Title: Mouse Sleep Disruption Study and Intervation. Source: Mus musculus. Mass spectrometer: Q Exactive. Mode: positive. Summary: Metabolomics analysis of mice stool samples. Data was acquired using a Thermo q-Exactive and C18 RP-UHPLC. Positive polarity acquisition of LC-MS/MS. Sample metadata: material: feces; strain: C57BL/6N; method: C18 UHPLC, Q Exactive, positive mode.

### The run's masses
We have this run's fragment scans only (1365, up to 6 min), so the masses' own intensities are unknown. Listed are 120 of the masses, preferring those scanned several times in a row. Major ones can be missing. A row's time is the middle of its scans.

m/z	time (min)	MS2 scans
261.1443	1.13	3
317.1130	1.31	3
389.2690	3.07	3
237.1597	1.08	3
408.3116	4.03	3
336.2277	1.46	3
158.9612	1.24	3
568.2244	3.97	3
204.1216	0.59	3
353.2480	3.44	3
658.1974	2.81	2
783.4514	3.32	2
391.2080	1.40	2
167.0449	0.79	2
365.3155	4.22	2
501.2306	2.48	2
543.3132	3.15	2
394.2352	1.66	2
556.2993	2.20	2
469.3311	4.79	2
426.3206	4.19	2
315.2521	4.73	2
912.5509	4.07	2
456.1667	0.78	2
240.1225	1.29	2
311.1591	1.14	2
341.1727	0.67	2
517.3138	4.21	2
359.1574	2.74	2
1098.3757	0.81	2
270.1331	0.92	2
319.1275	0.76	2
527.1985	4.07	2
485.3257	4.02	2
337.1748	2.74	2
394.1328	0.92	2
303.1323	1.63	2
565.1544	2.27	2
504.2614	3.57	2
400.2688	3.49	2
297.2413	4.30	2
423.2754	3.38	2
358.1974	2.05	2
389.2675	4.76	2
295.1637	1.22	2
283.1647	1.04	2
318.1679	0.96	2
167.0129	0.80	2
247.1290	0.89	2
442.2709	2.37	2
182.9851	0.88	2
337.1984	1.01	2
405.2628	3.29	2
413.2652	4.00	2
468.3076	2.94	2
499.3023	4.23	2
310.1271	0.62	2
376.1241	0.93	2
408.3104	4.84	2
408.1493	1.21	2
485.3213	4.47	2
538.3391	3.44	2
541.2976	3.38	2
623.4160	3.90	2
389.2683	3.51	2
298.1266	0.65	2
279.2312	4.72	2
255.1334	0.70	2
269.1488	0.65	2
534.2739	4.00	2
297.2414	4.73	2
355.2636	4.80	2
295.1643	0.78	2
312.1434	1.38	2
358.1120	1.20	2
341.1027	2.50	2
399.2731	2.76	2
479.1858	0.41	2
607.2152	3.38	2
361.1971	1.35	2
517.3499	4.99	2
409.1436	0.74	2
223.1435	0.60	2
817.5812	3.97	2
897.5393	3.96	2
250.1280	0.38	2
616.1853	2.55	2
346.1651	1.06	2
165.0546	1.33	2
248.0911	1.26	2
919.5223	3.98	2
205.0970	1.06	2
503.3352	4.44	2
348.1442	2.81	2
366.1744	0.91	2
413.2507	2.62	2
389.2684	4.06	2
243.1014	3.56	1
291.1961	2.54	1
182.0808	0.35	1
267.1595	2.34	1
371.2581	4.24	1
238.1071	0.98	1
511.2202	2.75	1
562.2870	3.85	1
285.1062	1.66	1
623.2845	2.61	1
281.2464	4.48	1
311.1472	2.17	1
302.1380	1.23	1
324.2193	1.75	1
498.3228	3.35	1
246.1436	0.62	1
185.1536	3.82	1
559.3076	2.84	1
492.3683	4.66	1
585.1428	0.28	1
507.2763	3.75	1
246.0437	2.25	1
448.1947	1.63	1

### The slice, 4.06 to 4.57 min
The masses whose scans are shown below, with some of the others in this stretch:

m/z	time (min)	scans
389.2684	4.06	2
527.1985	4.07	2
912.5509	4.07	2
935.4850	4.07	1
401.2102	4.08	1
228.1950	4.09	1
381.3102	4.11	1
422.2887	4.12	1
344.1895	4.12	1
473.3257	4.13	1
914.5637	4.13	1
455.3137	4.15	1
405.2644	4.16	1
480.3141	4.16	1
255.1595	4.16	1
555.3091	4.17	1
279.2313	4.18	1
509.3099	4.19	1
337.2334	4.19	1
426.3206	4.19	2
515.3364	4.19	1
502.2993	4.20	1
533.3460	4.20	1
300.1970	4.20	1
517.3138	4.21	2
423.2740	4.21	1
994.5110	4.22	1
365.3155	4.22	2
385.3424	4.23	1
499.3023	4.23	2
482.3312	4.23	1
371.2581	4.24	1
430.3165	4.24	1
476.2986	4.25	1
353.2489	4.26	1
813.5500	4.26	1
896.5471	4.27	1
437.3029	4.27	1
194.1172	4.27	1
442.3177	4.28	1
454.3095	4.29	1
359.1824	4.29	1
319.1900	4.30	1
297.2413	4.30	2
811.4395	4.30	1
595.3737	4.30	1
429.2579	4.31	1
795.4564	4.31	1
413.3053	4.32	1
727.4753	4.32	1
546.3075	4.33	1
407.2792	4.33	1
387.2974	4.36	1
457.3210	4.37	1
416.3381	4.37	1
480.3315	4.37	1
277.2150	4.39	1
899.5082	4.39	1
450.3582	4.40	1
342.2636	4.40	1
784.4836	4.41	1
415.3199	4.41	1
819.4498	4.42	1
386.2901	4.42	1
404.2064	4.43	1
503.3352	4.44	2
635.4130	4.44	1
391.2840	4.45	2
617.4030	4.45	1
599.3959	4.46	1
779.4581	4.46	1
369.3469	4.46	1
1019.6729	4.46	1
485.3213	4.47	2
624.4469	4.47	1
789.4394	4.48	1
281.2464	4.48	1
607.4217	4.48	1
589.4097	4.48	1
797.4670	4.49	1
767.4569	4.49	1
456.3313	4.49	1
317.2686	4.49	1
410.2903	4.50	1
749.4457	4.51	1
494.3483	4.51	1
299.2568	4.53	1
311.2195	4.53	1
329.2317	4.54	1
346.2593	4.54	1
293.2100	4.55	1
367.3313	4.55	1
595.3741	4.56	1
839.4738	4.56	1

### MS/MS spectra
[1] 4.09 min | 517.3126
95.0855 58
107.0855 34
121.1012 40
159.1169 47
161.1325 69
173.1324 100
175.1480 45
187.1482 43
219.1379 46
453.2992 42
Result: Level 3: related to the [M+H]+ ion of ilexgeninA, CC1CCC2(C(=O)O)CCC3(C)C(=CCC4C5(C)CCC(O)C(C)(C(=O)O)C5CCC43C)C2C1(C)O, with +O -H2 (+13.9793 Da). Ion C30H45O7+, neutral C30H44O7. Suggests CH2 oxidized to a carbonyl. The scaffold is a hypothesis.
Assigned peaks: 453.2992: C29H41O4+ loss of CH2O2 + H2O; 219.1379: C14H19O2+; 187.1482: C14H19+; 175.1480: C13H19+; 173.1324: C13H17+; 161.1325: C12H17+; 159.1169: C12H15+; 121.1012: C9H13+; 107.0855: C8H11+; 95.0855: C7H11+

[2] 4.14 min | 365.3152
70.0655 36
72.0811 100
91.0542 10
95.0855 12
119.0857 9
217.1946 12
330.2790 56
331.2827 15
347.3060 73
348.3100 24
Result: Tentatively the lipid FA 18:3;O amide of putrescine (C22H40N2O2, [M+H]+).
Assigned peaks: 347.3060: C22H39N2O+ loss of H2O; 330.2790: C22H36NO+ loss of H2O + NH3; 217.1946: C16H25+; 119.0857: C9H11+; 95.0855: C7H11+; 91.0542: C7H7+; 72.0811: C4H10N+; 70.0655: C4H8N+

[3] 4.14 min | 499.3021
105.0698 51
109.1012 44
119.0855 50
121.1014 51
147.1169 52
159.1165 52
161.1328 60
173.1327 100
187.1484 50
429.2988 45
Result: Elutes with scan 1, and the two masses fit one molecule, C30H44O7, as [M+H]+ there and [M+H-H2O]+ here. The ion is then C30H43O6+.
Assigned peaks: 429.2988: C27H41O4+ loss of C3H2O2; 187.1484: C14H19+; 173.1327: C13H17+; 161.1328: C12H17+; 159.1165: C12H15+; 147.1169: C11H15+; 121.1014: C9H13+; 119.0855: C9H11+; 109.1012: C8H13+; 105.0698: C8H9+

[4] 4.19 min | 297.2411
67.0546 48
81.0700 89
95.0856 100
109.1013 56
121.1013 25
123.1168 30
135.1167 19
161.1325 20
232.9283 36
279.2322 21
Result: Tentatively the lipid FA 18:1;O2 (C18H34O4, [M+H-H2O]+).
Assigned peaks: 279.2322: C18H31O2+ loss of H2O; 161.1325: C12H17+; 135.1167: C10H15+; 123.1168: C9H15+; 121.1013: C9H13+; 109.1013: C8H13+; 95.0856: C7H11+; 81.0700: C6H9+; 67.0546: C5H7+

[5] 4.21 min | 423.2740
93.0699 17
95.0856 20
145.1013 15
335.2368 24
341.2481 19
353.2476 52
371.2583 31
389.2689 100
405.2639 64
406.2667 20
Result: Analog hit: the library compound | CC(CCC(=O)O)C1CCC2C3C(=O)C(O)C4CC(O)CCC4(C)C3CCC12C | [M+H]+ | delta +15.9949 | +O. Ion C24H39O6+, neutral C24H38O6. The formula is firmer than the structure.
Assigned peaks: 405.2639: C24H37O5+ loss of H2O; 341.2481: C23H33O2+; 145.1013: C11H13+; 95.0856: C7H11+; 93.0699: C7H9+

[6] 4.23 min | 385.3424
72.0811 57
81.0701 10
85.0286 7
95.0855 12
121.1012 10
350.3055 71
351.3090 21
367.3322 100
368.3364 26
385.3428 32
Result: Likely formula C22H44N2O3 ([M+H]+, ion C22H45N2O3+).
Assigned peaks: 385.3428: C22H45N2O3+ precursor; 367.3322: C22H43N2O2+ loss of H2O; 350.3055: C22H40NO2+ loss of H2O + NH3; 121.1012: C9H13+; 95.0855: C7H11+; 85.0286: C4H5O2+; 81.0701: C6H9+; 72.0811: C4H10N+

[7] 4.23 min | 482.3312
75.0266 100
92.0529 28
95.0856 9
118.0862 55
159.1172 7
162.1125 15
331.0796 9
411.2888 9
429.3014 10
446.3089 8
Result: Ion formula probably C27H48NO4S+.
Assigned peaks: 446.3089: C27H44NO2S+ loss of 2 H2O; 429.3014: C24H45O4S+ loss of C3H3N; 162.1125: C7H16NO3+; 159.1172: C12H15+; 118.0862: C5H12NO2+; 95.0856: C7H11+; 92.0529: C3H10NS+; 75.0266: C3H7S+
Chance of each structure for C27H47NO4S [M+H]+: CSCCNC(=O)CCC(C)C1CCC2C3C(O)C(O)C4CC(O)CCC4(C)C3CCC12C (0.26); CSCCNC1CCC2(C)C(C1)CC(O)C1C2CC(O)C2(C)C(C(C)CCC(=O)O)CCC12 (0.19); CSCCNC(=O)CCC(C)C1CCC2C3C(O)CC4CC(O)CCC4(C)C3CC(O)C12C (0.04); none of these (0.51)

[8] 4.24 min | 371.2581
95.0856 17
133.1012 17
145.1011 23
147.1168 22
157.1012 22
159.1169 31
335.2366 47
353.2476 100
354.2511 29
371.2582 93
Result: Ion formula C24H35O3+; adduct and structure open.
Assigned peaks: 371.2582: C24H35O3+ precursor; 353.2476: C24H33O2+ loss of H2O; 335.2366: C24H31O+ loss of 2 H2O; 159.1169: C12H15+; 157.1012: C12H13+; 147.1168: C11H15+; 145.1011: C11H13+; 133.1012: C10H13+; 95.0856: C7H11+

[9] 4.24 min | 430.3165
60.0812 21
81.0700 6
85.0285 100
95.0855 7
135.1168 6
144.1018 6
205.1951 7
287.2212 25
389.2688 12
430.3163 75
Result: CAR 16:1;O2, C23H43NO6, [M+H]+; acylcarnitine by its class-specific fragments.
Assigned peaks: 430.3163: C23H44NO6+ precursor; 287.2212: C16H31O4+; 205.1951: C15H25+; 144.1018: C7H14NO2+; 135.1168: C10H15+; 95.0855: C7H11+; 85.0285: C4H5O2+; 81.0700: C6H9+; 60.0812: C3H10N+

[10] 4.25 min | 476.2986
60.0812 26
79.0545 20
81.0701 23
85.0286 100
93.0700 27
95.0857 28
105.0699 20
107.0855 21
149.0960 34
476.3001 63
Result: Tentatively the lipid CAR 20:6;O2 (C27H41NO6, [M+H]+).
Assigned peaks: 476.3001: C27H42NO6+ precursor; 149.0960: C10H13O+; 107.0855: C8H11+; 105.0699: C8H9+; 95.0857: C7H11+; 93.0700: C7H9+; 85.0286: C4H5O2+; 81.0701: C6H9+; 79.0545: C6H7+; 60.0812: C3H10N+

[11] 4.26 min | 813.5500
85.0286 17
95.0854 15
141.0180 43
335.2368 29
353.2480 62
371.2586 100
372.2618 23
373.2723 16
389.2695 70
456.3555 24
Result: Ion formula probably C48H77O10+.
Assigned peaks: 389.2695: C24H37O4+; 373.2723: C24H37O3+; 371.2586: C24H35O3+; 353.2480: C24H33O2+; 335.2368: C24H31O+; 141.0180: C6H5O4+; 95.0854: C7H11+; 85.0286: C4H5O2+

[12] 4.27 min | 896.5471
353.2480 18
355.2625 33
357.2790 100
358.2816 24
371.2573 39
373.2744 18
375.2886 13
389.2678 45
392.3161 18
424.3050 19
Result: No formula scored well. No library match.

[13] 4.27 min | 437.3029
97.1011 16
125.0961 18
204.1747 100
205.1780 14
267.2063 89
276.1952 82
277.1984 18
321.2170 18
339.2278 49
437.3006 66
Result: Ion formula probably C24H41N2O5+.
Assigned peaks: 437.3006: C24H41N2O5+ precursor; 339.2278: C18H31N2O4+ loss of C6H10O; 321.2170: C18H29N2O3+; 276.1952: C17H26NO2+; 267.2063: C15H27N2O2+; 204.1747: C14H22N+; 125.0961: C8H13O+; 97.1011: C7H13+

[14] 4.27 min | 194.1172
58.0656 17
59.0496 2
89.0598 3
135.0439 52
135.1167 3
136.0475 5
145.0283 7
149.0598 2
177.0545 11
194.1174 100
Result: Ion formula C11H16NO2+; adduct and structure open.
Assigned peaks: 194.1174: C11H16NO2+ precursor; 135.1167: C10H15+ loss of CHNO2; 135.0439: C8H7O2+ loss of C3H9N; 59.0496: C3H7O+; 58.0656: C3H8N+
Chance of each structure for C11H16NO2 [M]+: (4-carboxyphenyl)methyl-trimethylazanium, C[N+](C)(C)Cc1ccc(C(=O)O)cc1 (0.15); none of these (0.85)

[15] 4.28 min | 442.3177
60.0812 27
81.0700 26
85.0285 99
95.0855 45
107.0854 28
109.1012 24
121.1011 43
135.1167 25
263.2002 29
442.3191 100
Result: [M+H]+ of CAR 17:2;O2, C24H43NO6 (rule-based lipid annotation).
Assigned peaks: 442.3191: C24H44NO6+ precursor; 263.2002: C17H27O2+; 135.1167: C10H15+; 121.1011: C9H13+; 109.1012: C8H13+; 107.0854: C8H11+; 95.0855: C7H11+; 85.0285: C4H5O2+; 81.0700: C6H9+; 60.0812: C3H10N+

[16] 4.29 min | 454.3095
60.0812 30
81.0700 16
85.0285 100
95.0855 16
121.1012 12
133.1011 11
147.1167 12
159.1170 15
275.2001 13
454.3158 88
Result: Fragments with one fitting formula: 159.1170 C12H15+, 147.1167 C11H15+, 133.1011 C10H13+, 121.1012 C9H13+, 95.0855 C7H11+, 85.0285 C4H5O2+, 81.0700 C6H9+, 60.0812 C3H10N+. Often a marker: 85.0285 (the acylcarnitine marker); isomers are possible. Ranked ion formulas (unconfirmed): C24H44N3O3S+, score 0.22. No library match.

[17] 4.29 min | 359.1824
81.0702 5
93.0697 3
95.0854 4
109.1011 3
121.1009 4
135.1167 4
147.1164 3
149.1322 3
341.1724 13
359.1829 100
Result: Likely formula C19H28O5 ([M+Na]+, ion C19H28NaO5+).
Assigned peaks: 359.1829: C19H28NaO5+ precursor; 341.1724: C19H26NaO4+ loss of H2O; 149.1322: C11H17+; 147.1164: C11H15+; 135.1167: C10H15+; 121.1009: C9H13+; 109.1011: C8H13+; 95.0854: C7H11+; 93.0697: C7H9+; 81.0702: C6H9+

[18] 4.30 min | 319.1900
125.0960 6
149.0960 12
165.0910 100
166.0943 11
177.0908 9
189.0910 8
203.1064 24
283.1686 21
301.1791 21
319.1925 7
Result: Ion formula C19H27O4+; adduct and structure open.
Assigned peaks: 319.1925: C19H27O4+ precursor; 301.1791: C19H25O3+ loss of H2O; 283.1686: C19H23O2+ loss of 2 H2O; 203.1064: C13H15O2+; 189.0910: C12H13O2+; 177.0908: C11H13O2+; 165.0910: C10H13O2+; 149.0960: C10H13O+; 125.0960: C8H13O+

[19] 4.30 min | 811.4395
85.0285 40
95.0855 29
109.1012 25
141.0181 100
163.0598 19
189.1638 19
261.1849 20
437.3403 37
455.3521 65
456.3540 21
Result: [M+H]+ of C42H66O15; probably Spinasaponin B, CC1(C)CCC2(C(=O)O)CCC3(C)C(=CCC4C5(C)CCC(OC6OC(C(=O)O)C(O)C(OC7OC(CO)C(O)C(O)C7O)C6O)C(C)(CO)C5CCC43C)C2C1 or a near isomer.
Assigned peaks: 455.3521: C30H47O3+; 437.3403: C30H45O2+; 261.1849: C17H25O2+; 189.1638: C14H21+; 163.0598: C6H11O5+; 141.0181: C6H5O4+; 109.1012: C8H13+; 95.0855: C7H11+; 85.0285: C4H5O2+

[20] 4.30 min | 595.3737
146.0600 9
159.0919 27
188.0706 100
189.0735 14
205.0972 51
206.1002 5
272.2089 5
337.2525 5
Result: Likely formula C35H50N2O6 ([M+H]+, ion C35H51N2O6+).
Assigned peaks: 337.2525: C24H33O+; 205.0972: C11H13N2O2+; 188.0706: C11H10NO2+; 159.0919: C10H11N2+; 146.0600: C9H8NO+

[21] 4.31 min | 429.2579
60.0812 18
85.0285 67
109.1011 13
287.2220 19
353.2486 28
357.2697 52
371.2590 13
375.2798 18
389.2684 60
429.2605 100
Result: Tentatively CC(CCC(=O)O)C1CCC2C3C(=O)C(O)C4CC(O)CCC4(C)C3CCC12C or a related isomer (C24H38O5, [M+Na]+). Class: Steroids and steroid derivatives.
Assigned peaks: 429.2605: C24H38NaO5+ precursor; 371.2590: C24H35O3+; 353.2486: C24H33O2+; 287.2220: C16H31O4+; 109.1011: C8H13+; 85.0285: C4H5O2+

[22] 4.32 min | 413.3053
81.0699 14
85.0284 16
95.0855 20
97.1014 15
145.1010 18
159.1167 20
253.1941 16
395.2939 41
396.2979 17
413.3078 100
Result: Ion formula C27H41O3+; adduct and structure open. Class: Steroids and steroid derivatives.
Assigned peaks: 413.3078: C27H41O3+ precursor; 395.2939: C27H39O2+ loss of H2O; 253.1941: C19H25+; 159.1167: C12H15+; 145.1010: C11H13+; 97.1014: C7H13+; 95.0855: C7H11+; 85.0284: C4H5O2+; 81.0699: C6H9+

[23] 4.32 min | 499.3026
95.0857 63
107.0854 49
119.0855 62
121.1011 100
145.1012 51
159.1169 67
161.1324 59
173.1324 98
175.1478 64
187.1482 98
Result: This mass peaks at the same time as that of scan 1, and together they fit one molecule, C30H44O7, as [M+H]+ there and [M+H-H2O]+ here. So this ion is probably C30H43O6+.
Assigned peaks: 187.1482: C14H19+; 175.1478: C13H19+; 173.1324: C13H17+; 161.1324: C12H17+; 159.1169: C12H15+; 145.1012: C11H13+; 121.1011: C9H13+; 119.0855: C9H11+; 107.0854: C8H11+; 95.0857: C7H11+

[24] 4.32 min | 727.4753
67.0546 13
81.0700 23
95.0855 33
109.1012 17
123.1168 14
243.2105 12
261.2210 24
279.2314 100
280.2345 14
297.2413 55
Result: Fragments with one fitting formula: 123.1168 C9H15+, 109.1012 C8H13+, 95.0855 C7H11+, 81.0700 C6H9+, 67.0546 C5H7+. Ranked ion formulas (unconfirmed): C43H67O9+, score 0.28; C41H68NaO9+, score 0.10. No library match.

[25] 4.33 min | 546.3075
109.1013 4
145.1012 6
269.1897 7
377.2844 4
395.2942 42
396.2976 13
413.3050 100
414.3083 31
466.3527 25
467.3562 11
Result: Ion formula probably C27H48NO8S+. A better scan would help confirm this.

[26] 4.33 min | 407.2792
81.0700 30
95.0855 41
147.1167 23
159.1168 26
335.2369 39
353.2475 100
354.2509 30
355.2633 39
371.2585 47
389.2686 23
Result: Appears at about the same time as scan 21, and the two masses fit one molecule, C24H38O5, as [M+Na]+ there and [M+H]+ here. [M+H]+ of C24H38O5; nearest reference CC(CCC(=O)O)C1CCC2C3C(=O)C(O)C4CC(O)CCC4(C)C3CCC12C, or a close isomer.
Assigned peaks: 389.2686: C24H37O4+ loss of H2O; 371.2585: C24H35O3+ loss of 2 H2O; 353.2475: C24H33O2+ loss of 3 H2O; 335.2369: C24H31O+; 159.1168: C12H15+; 147.1167: C11H15+; 95.0855: C7H11+; 81.0700: C6H9+

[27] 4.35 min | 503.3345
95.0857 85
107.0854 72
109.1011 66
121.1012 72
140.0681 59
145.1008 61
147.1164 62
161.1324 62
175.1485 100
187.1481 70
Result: Likely formula C30H46O6 ([M+H]+, ion C30H47O6+).
Assigned peaks: 187.1481: C14H19+; 175.1485: C13H19+; 161.1324: C12H17+; 147.1164: C11H15+; 145.1008: C11H13+; 121.1012: C9H13+; 109.1011: C8H13+; 107.0854: C8H11+; 95.0857: C7H11+

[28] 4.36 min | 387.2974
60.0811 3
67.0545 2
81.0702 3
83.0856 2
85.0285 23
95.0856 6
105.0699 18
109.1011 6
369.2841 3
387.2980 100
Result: Tentatively the lipid FA 18:3;O amide of putrescine (C22H40N2O2, [M+Na]+). Another ion of the same compound would help confirm this.
Assigned peaks: 387.2980: C22H40N2NaO2+ precursor; 109.1011: C8H13+; 105.0699: C8H9+; 95.0856: C7H11+; 85.0285: C4H5O2+; 83.0856: C6H11+; 81.0702: C6H9+; 67.0545: C5H7+; 60.0811: C3H10N+

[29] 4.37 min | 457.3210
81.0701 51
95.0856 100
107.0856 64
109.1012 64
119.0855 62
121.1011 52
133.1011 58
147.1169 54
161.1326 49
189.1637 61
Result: Ranked ion formulas (unconfirmed): C31H41N2O+, score 0.68. Top candidate: [M+H]+ of C31H40N2O. Assuming C31H41N2O+: assigned product ions: 189.1637 C14H21+, 161.1326 C12H17+, 147.1169 C11H15+, 133.1011 C10H13+, 121.1011 C9H13+, 119.0855 C9H11+, 109.1012 C8H13+, 107.0856 C8H11+, 95.0856 C7H11+, 81.0701 C6H9+. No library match.

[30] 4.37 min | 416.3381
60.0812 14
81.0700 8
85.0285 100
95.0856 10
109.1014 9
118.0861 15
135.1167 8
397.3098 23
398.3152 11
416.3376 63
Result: Level 3: CAR 16:0;O | C23H45NO5 | [M+H]+. The places of the oxygens and of any double bond are not determined.
Assigned peaks: 416.3376: C23H46NO5+ precursor; 135.1167: C10H15+; 118.0861: C5H12NO2+; 109.1014: C8H13+; 95.0856: C7H11+; 85.0285: C4H5O2+; 81.0700: C6H9+; 60.0812: C3H10N+

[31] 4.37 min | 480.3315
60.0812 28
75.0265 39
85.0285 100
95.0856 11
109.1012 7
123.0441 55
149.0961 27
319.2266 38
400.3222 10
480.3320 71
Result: acylcarnitine; CAR 20:4;O2; C27H45NO6; [M+H]+. The places of the oxygens and of any double bond are not determined.
Assigned peaks: 480.3320: C27H46NO6+ precursor; 400.3222: C26H42NO2+ loss of CH4O4; 319.2266: C20H31O3+; 149.0961: C10H13O+; 123.0441: C7H7O2+; 109.1012: C8H13+; 95.0856: C7H11+; 85.0285: C4H5O2+; 60.0812: C3H10N+

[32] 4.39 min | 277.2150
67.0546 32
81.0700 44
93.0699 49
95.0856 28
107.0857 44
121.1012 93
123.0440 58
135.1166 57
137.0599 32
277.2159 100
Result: Ion formula C18H29O2+; adduct and structure open. Class: Fatty Acyls.
Assigned peaks: 277.2159: C18H29O2+ precursor; 137.0599: C8H9O2+; 135.1166: C10H15+; 123.0440: C7H7O2+; 121.1012: C9H13+; 107.0857: C8H11+; 95.0856: C7H11+; 93.0699: C7H9+; 81.0700: C6H9+; 67.0546: C5H7+

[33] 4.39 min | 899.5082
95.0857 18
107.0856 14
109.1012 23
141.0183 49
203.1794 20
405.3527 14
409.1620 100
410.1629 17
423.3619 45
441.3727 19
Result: Ion formula probably C45H75N2O16+.
Assigned peaks: 441.3727: C30H49O2+; 423.3619: C30H47O+; 405.3527: C30H45+; 203.1794: C15H23+; 141.0183: C6H5O4+; 109.1012: C8H13+; 107.0856: C8H11+; 95.0857: C7H11+

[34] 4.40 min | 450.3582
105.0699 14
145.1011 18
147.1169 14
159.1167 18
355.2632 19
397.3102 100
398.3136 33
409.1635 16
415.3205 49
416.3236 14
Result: Likely formula C27H44O4 ([M+NH4]+, ion C27H48NO4+). Class: Steroids and steroid derivatives.
Assigned peaks: 415.3205: C27H43O3+ loss of H2O + NH3; 397.3102: C27H41O2+ loss of 2 H2O + NH3; 355.2632: C24H35O2+; 159.1167: C12H15+; 147.1169: C11H15+; 145.1011: C11H13+; 105.0699: C8H9+
Chance of each structure for C27H44O4 [M+NH4]+: 3beta,7alpha-Dihydroxy-5-cholestenoate, CC(CCCC(C)C1CCC2C3C(O)C=C4CC(O)CCC4(C)C3CCC12C)C(=O)O (0.17); CC(CCCC(C)C1CCC2C3=CCC4CC(O)CCC4(C)C3CC(O)C21C)C(=O)O (in silico) (0.03); none of these (0.80)

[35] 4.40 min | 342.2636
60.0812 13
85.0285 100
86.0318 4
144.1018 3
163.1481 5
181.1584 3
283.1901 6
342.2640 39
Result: Fragments are those of a acylcarnitine. Mass fits CAR 12:1, C19H35NO4, as [M+H]+.
Assigned peaks: 342.2640: C19H36NO4+ precursor; 283.1901: C16H27O4+ loss of C3H9N; 163.1481: C12H19+; 85.0285: C4H5O2+; 60.0812: C3H10N+

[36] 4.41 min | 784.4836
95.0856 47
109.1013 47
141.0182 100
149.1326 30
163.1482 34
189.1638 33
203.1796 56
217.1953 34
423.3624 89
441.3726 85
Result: [M+NH4]+ of C41H66O13; probably Soyasaponin IV, CC1(C)CC(O)C2(C)CCC3(C)C(=CCC4C5(C)CCC(OC6OC(C(=O)O)C(O)C(O)C6OC6OCC(O)C(O)C6O)C(C)(CO)C5CCC43C)C2C1 or a near isomer. Class: Prenol lipids.
Assigned peaks: 441.3726: C30H49O2+; 423.3624: C30H47O+; 217.1953: C16H25+; 203.1796: C15H23+; 189.1638: C14H21+; 163.1482: C12H19+; 149.1326: C11H17+; 141.0182: C6H5O4+; 109.1013: C8H13+; 95.0856: C7H11+

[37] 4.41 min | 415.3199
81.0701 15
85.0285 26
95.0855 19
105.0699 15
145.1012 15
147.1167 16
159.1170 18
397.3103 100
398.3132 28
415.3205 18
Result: Appears at about the same time as scan 34, and together they fit one molecule, C27H44O4, as [M+NH4]+ there and [M+H-H2O]+ here. So this ion is probably C27H43O3+.
Assigned peaks: 415.3205: C27H43O3+ precursor; 397.3103: C27H41O2+ loss of H2O; 159.1170: C12H15+; 147.1167: C11H15+; 145.1012: C11H13+; 105.0699: C8H9+; 95.0855: C7H11+; 85.0285: C4H5O2+; 81.0701: C6H9+

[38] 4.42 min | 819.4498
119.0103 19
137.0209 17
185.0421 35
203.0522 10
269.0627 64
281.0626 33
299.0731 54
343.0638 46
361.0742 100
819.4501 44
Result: Likely formula C42H68O14 ([M+Na]+, ion C42H68NaO14+). Class: Prenol lipids.
Assigned peaks: 819.4501: C42H68NaO14+ precursor; 299.0731: C11H16NaO8+; 281.0626: C11H14NaO7+; 269.0627: C10H14NaO7+; 203.0522: C6H12NaO6+; 185.0421: C6H10NaO5+; 137.0209: C5H6NaO3+; 119.0103: C5H4NaO2+
Chance of each structure for C42H68O14 [M+Na]+: Soyasaponin III, CC1(C)CC(O)C2(C)CCC3(C)C(=CCC4C5(C)CCC(OC6OC(C(=O)O)C(O)C(O)C6OC6OC(CO)C(O)C(O)C6O)C(C)(CO)C5CCC43C)C2C1 (0.47); CC1(C)CCC2(CO)C(O)CC3(C)C(=CCC4C5(C)CCC(OC6OC(C(=O)O)C(O)C(O)C6OC6OC(CO)C(O)C(O)C6O)C(C)(C)C5CCC43C)C2C1 (0.05); CC1(C)CCC2(C(=O)O)CCC3(C)C(CCC4C5(C)CCCC(C)(OC6OC(C(=O)O)C(O)C(O)C6OC6OC(CO)C(O)C(O)C6O)C5CCC43C)C2(C)C1 (0.04); none of these (0.44)

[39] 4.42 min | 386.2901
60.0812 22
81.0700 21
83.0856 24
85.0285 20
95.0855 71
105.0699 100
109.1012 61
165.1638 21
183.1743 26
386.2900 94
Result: Tentatively the lipid CAR 14:1;O (C21H39NO5, [M+H]+).
Assigned peaks: 386.2900: C21H40NO5+ precursor; 183.1743: C12H23O+; 165.1638: C12H21+; 109.1012: C8H13+; 105.0699: C8H9+; 95.0855: C7H11+; 85.0285: C4H5O2+; 83.0856: C6H11+; 81.0700: C6H9+; 60.0812: C3H10N+

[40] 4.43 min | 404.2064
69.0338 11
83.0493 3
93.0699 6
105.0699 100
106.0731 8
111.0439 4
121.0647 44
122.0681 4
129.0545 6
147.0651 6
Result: Likely formula C22H26O6 ([M+NH4]+, ion C22H30NO6+).
Assigned peaks: 147.0651: C6H11O4+; 129.0545: C6H9O3+; 121.0647: C8H9O+; 105.0699: C8H9+; 93.0699: C7H9+; 69.0338: C4H5O+
Chance of each structure for C22H26O6 [M+NH4]+: Cc1ccc(C2OC3COC(c4ccc(C)cc4)OC3C(C(O)CO)O2)cc1 (0.47); Cc1ccc(C2OCC(C(O)C(O)C3COC(c4ccc(C)cc4)O3)O2)cc1 (0.09); Cc1ccccc1C1OC2COC(c3ccccc3C)OC2C(C(O)CO)O1 (0.04); Cc1ccc(C2OCC(C3OC(c4ccc(C)cc4)OC3C(O)CO)O2)cc1 (0.03); none of these (0.37)

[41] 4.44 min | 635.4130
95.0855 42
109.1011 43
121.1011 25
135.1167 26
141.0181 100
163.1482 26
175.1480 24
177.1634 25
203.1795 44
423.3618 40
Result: Likely formula C36H58O9 ([M+H]+, ion C36H59O9+).
Assigned peaks: 423.3618: C30H47O+; 203.1795: C15H23+; 177.1634: C13H21+; 175.1480: C13H19+; 163.1482: C12H19+; 141.0181: C6H5O4+; 135.1167: C10H15+; 121.1011: C9H13+; 109.1011: C8H13+; 95.0855: C7H11+
Chance of each structure for C36H58O9 [M+H]+: soyasapogenol B 3-O-beta-glucuronide, CC1(C)CC(O)C2(C)CCC3(C)C(=CCC4C5(C)CCC(OC6OC(C(=O)O)C(O)C(O)C6O)C(C)(CO)C5CCC43C)C2C1 (0.17); none of these (0.83)

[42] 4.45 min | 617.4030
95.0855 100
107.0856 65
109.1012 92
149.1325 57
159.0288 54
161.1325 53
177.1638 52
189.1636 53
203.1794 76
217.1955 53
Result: Elutes with scan 41, and together they fit one molecule, C36H58O9, as [M+H]+ there and [M+H-H2O]+ here. So this ion is probably C36H57O8+.
Assigned peaks: 217.1955: C16H25+; 203.1794: C15H23+; 189.1636: C14H21+; 177.1638: C13H21+; 161.1325: C12H17+; 159.0288: C6H7O5+; 149.1325: C11H17+; 109.1012: C8H13+; 107.0856: C8H11+; 95.0855: C7H11+

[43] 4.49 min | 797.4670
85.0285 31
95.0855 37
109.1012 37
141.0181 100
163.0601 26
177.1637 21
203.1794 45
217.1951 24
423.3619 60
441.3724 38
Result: Appears at about the same time as scan 38, and the two masses fit one molecule, C42H68O14, as [M+Na]+ there and [M+H]+ here. Tentatively Soyasaponin III, CC1(C)CC(O)C2(C)CCC3(C)C(=CCC4C5(C)CCC(OC6OC(C(=O)O)C(O)C(O)C6OC6OC(CO)C(O)C(O)C6O)C(C)(CO)C5CCC43C)C2C1 or a related isomer (C42H68O14, [M+H]+).
Assigned peaks: 441.3724: C30H49O2+; 423.3619: C30H47O+; 217.1951: C16H25+; 203.1794: C15H23+; 177.1637: C13H21+; 163.0601: C6H11O5+; 141.0181: C6H5O4+; 109.1012: C8H13+; 95.0855: C7H11+; 85.0285: C4H5O2+
Chance of each structure for C42H68O14 [M+H]+: Soyasaponin III, CC1(C)CC(O)C2(C)CCC3(C)C(=CCC4C5(C)CCC(OC6OC(C(=O)O)C(O)C(O)C6OC6OC(CO)C(O)C(O)C6O)C(C)(CO)C5CCC43C)C2C1 (0.29); none of these (0.71)

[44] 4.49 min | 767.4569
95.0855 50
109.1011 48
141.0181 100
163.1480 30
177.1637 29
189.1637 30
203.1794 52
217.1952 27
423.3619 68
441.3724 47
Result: Elutes with scan 36, and together they fit one molecule, C41H66O13, as [M+NH4]+ there and [M+H]+ here. [M+H]+ of C41H66O13; probably Soyasaponin IV, CC1(C)CC(O)C2(C)CCC3(C)C(=CCC4C5(C)CCC(OC6OC(C(=O)O)C(O)C(O)C6OC6OCC(O)C(O)C6O)C(C)(CO)C5CCC43C)C2C1 or a near isomer. Class: Prenol lipids.
Assigned peaks: 441.3724: C30H49O2+; 423.3619: C30H47O+; 217.1952: C16H25+; 203.1794: C15H23+; 189.1637: C14H21+; 177.1637: C13H21+; 163.1480: C12H19+; 141.0181: C6H5O4+; 109.1011: C8H13+; 95.0855: C7H11+
Chance of each structure for C41H66O13 [M+H]+: Soyasaponin IV, CC1(C)CC(O)C2(C)CCC3(C)C(=CCC4C5(C)CCC(OC6OC(C(=O)O)C(O)C(O)C6OC6OCC(O)C(O)C6O)C(C)(CO)C5CCC43C)C2C1 (0.18); none of these (0.82)

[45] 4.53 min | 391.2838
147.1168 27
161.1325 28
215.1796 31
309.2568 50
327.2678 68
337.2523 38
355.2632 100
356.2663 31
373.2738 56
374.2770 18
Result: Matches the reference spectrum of 12-Ketolithocholic acid. Formula C24H38O4, ion [M+H]+, structure CC(CCC(=O)O)C1CCC2C3CCC4CC(O)CCC4(C)C3CC(=O)C12C.
Assigned peaks: 373.2738: C24H37O3+ loss of H2O; 355.2632: C24H35O2+ loss of 2 H2O; 337.2523: C24H33O+ loss of 3 H2O; 327.2678: C23H35O+ loss of CH2O2 + H2O; 309.2568: C23H33+; 215.1796: C16H23+; 161.1325: C12H17+; 147.1168: C11H15+

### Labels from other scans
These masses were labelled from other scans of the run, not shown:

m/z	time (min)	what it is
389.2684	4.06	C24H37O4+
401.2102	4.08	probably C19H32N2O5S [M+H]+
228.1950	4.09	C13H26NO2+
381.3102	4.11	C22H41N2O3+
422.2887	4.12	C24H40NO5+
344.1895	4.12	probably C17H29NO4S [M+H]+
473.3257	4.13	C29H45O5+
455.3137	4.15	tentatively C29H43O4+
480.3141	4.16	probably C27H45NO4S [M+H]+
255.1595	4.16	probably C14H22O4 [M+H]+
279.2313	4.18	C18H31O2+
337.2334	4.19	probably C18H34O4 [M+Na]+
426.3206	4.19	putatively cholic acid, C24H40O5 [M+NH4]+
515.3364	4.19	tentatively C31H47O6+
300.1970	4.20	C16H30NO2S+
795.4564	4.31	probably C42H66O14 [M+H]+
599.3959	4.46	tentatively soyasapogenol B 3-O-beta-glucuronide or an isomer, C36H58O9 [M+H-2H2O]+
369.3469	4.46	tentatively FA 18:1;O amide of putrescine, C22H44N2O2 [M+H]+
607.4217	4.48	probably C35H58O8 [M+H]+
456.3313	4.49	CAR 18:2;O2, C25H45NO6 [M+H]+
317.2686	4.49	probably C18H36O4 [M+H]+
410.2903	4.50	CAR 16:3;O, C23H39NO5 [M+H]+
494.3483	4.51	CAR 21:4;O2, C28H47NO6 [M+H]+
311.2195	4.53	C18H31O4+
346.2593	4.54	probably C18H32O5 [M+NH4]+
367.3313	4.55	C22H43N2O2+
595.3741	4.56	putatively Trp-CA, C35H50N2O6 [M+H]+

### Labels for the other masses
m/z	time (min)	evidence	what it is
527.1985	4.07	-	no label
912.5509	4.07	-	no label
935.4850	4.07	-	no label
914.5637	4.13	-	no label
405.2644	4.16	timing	probably [M+H-H2O]+ of the molecule that gives 423.2740 (C24H38O6)
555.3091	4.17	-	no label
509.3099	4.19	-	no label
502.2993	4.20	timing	probably [M+Na]+ of the molecule that gives 480.3141 (C27H45NO4S)
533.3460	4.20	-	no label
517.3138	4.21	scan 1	probably C30H44O7 [M+H]+
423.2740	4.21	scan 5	probably C24H38O6 [M+H]+
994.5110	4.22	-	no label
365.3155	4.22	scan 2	tentatively FA 18:3;O amide of putrescine, C22H40N2O2 [M+H]+
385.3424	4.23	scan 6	probably C22H44N2O3 [M+H]+
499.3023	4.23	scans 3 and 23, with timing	probably [M+H-H2O]+ of the molecule that gives 517.3138 (C30H44O7)
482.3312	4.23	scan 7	tentatively C27H48NO4S+
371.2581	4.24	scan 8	C24H35O3+
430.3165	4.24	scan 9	CAR 16:1;O2, C23H43NO6 [M+H]+
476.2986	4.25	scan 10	tentatively CAR 20:6;O2, C27H41NO6 [M+H]+
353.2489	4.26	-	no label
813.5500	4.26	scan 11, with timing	probably [2M+H]+ of the molecule that gives 407.2792 (C24H38O5)
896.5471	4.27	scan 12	no label
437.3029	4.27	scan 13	tentatively C24H41N2O5+
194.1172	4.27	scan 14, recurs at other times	C11H16NO2+ (perhaps background, or a peak's tail)
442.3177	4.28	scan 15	CAR 17:2;O2, C24H43NO6 [M+H]+
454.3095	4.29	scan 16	no label
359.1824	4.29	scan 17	probably C19H28O5 [M+Na]+
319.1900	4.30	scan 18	C19H27O4+
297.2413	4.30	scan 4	tentatively FA 18:1;O2, C18H34O4 [M+H-H2O]+
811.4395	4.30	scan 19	likely Spinasaponin B or an isomer, C42H66O15 [M+H]+
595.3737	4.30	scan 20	probably C35H50N2O6 [M+H]+
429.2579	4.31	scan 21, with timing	probably [M+Na]+ of the molecule that gives 407.2792 (C24H38O5)
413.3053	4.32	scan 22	C27H41O3+
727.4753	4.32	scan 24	no label
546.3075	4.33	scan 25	tentatively C27H48NO8S+
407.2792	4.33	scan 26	tentatively CC(CCC(=O)O)C1CCC2C3C(=O)C(O)C4CC(O)CCC4(C)C3CCC12C or an isomer, C24H38O5 [M+H]+
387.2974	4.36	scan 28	tentatively FA 18:3;O amide of putrescine, C22H40N2O2 [M+Na]+
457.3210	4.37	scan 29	no label
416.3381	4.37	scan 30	CAR 16:0;O, C23H45NO5 [M+H]+
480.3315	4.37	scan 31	CAR 20:4;O2, C27H45NO6 [M+H]+
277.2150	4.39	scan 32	C18H29O2+
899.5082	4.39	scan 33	tentatively C45H75N2O16+
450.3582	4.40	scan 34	probably C27H44O4 [M+NH4]+
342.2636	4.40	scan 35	CAR 12:1, C19H35NO4 [M+H]+
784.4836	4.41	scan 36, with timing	probably [M+NH4]+ of the molecule that gives 767.4569 (likely Soyasaponin IV or an isomer)
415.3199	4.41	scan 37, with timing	probably [M+H-H2O]+ of the molecule that gives 450.3582 (C27H44O4)
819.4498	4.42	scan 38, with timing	probably [M+Na]+ of the molecule that gives 797.4670 (tentatively Soyasaponin III or an isomer)
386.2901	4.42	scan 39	tentatively CAR 14:1;O, C21H39NO5 [M+H]+
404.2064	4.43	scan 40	probably C22H26O6 [M+NH4]+
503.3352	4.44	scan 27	probably C30H46O6 [M+H]+
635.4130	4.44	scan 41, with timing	probably [M+H]+ of the molecule that gives 599.3959 (tentatively soyasapogenol B 3-O-beta-glucuronide or an isomer)
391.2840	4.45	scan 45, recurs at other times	putatively 12-Ketolithocholic acid, C24H38O4 [M+H]+ (perhaps background, or a peak's tail)
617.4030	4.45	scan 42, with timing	probably [M+H-H2O]+ of the molecule that gives 599.3959 (tentatively soyasapogenol B 3-O-beta-glucuronide or an isomer)
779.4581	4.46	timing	probably [M+H-H2O]+ of the molecule that gives 797.4670 (tentatively Soyasaponin III or an isomer)
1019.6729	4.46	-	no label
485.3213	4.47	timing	probably [M+H-H2O]+ of the molecule that gives 503.3352 (C30H46O6)
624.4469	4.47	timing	probably [M+NH4]+ of the molecule that gives 607.4217 (C35H58O8)
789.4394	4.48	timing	probably [M+Na]+ of the molecule that gives 767.4569 (likely Soyasaponin IV or an isomer)
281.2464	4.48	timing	probably [M+H-2H2O]+ of the molecule that gives 317.2686 (C18H36O4)
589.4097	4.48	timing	probably [M+H-H2O]+ of the molecule that gives 607.4217 (C35H58O8)
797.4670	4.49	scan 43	tentatively Soyasaponin III or an isomer, C42H68O14 [M+H]+
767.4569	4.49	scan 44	likely Soyasaponin IV or an isomer, C41H66O13 [M+H]+
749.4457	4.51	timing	probably [M+H-H2O]+ of the molecule that gives 767.4569 (likely Soyasaponin IV or an isomer)
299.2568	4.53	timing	probably [M+H-H2O]+ of the molecule that gives 317.2686 (C18H36O4)
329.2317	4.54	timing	probably [M+H]+ of the molecule that gives 346.2593 (C18H32O5)
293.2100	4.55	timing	probably [M+H-2H2O]+ of the molecule that gives 346.2593 (C18H32O5)
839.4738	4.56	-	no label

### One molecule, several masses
- At 4.16 min, 2 masses probably come from one molecule, C27H45NO4S: 480.3141 [M+H]+ and 502.2993 [M+Na]+.
- At 4.21 min, 2 masses probably come from one molecule, C30H44O7: 517.3138 [M+H]+ and 499.3023 [M+H-H2O]+.
- At 4.21 min, 2 masses probably come from one molecule, C24H38O6: 423.2740 [M+H]+ and 405.2644 [M+H-H2O]+.
- At 4.33 min, 3 masses probably come from one molecule, tentatively CC(CCC(=O)O)C1CCC2C3C(=O)C(O)C4CC(O)CCC4(C)C3CCC12C or an isomer (C24H38O5): 407.2792 [M+H]+, 429.2579 [M+Na]+ and 813.5500 [2M+H]+.
- At 4.40 min, 2 masses probably come from one molecule, C27H44O4: 450.3582 [M+NH4]+ and 415.3199 [M+H-H2O]+.
- At 4.44 min, 2 masses probably come from one molecule, C30H46O6: 503.3352 [M+H]+ and 485.3213 [M+H-H2O]+.
- At 4.46 min, 3 masses probably come from one molecule, tentatively soyasapogenol B 3-O-beta-glucuronide or an isomer (C36H58O9): 599.3959 [M+H-2H2O]+, 635.4130 [M+H]+ and 617.4030 [M+H-H2O]+.
- At 4.48 min, 3 masses probably come from one molecule, C35H58O8: 607.4217 [M+H]+, 624.4469 [M+NH4]+ and 589.4097 [M+H-H2O]+.
- At 4.49 min, 3 masses probably come from one molecule, tentatively Soyasaponin III or an isomer (C42H68O14): 797.4670 [M+H]+, 819.4498 [M+Na]+ and 779.4581 [M+H-H2O]+.
- At 4.49 min, 4 masses probably come from one molecule, likely Soyasaponin IV or an isomer (C41H66O13): 767.4569 [M+H]+, 789.4394 [M+Na]+, 784.4836 [M+NH4]+ and 749.4457 [M+H-H2O]+.
- At 4.49 min, 3 masses probably come from one molecule, C18H36O4: 317.2686 [M+H]+, 299.2568 [M+H-H2O]+ and 281.2464 [M+H-2H2O]+.
- At 4.54 min, 3 masses probably come from one molecule, C18H32O5: 346.2593 [M+NH4]+, 329.2317 [M+H]+ and 293.2100 [M+H-2H2O]+.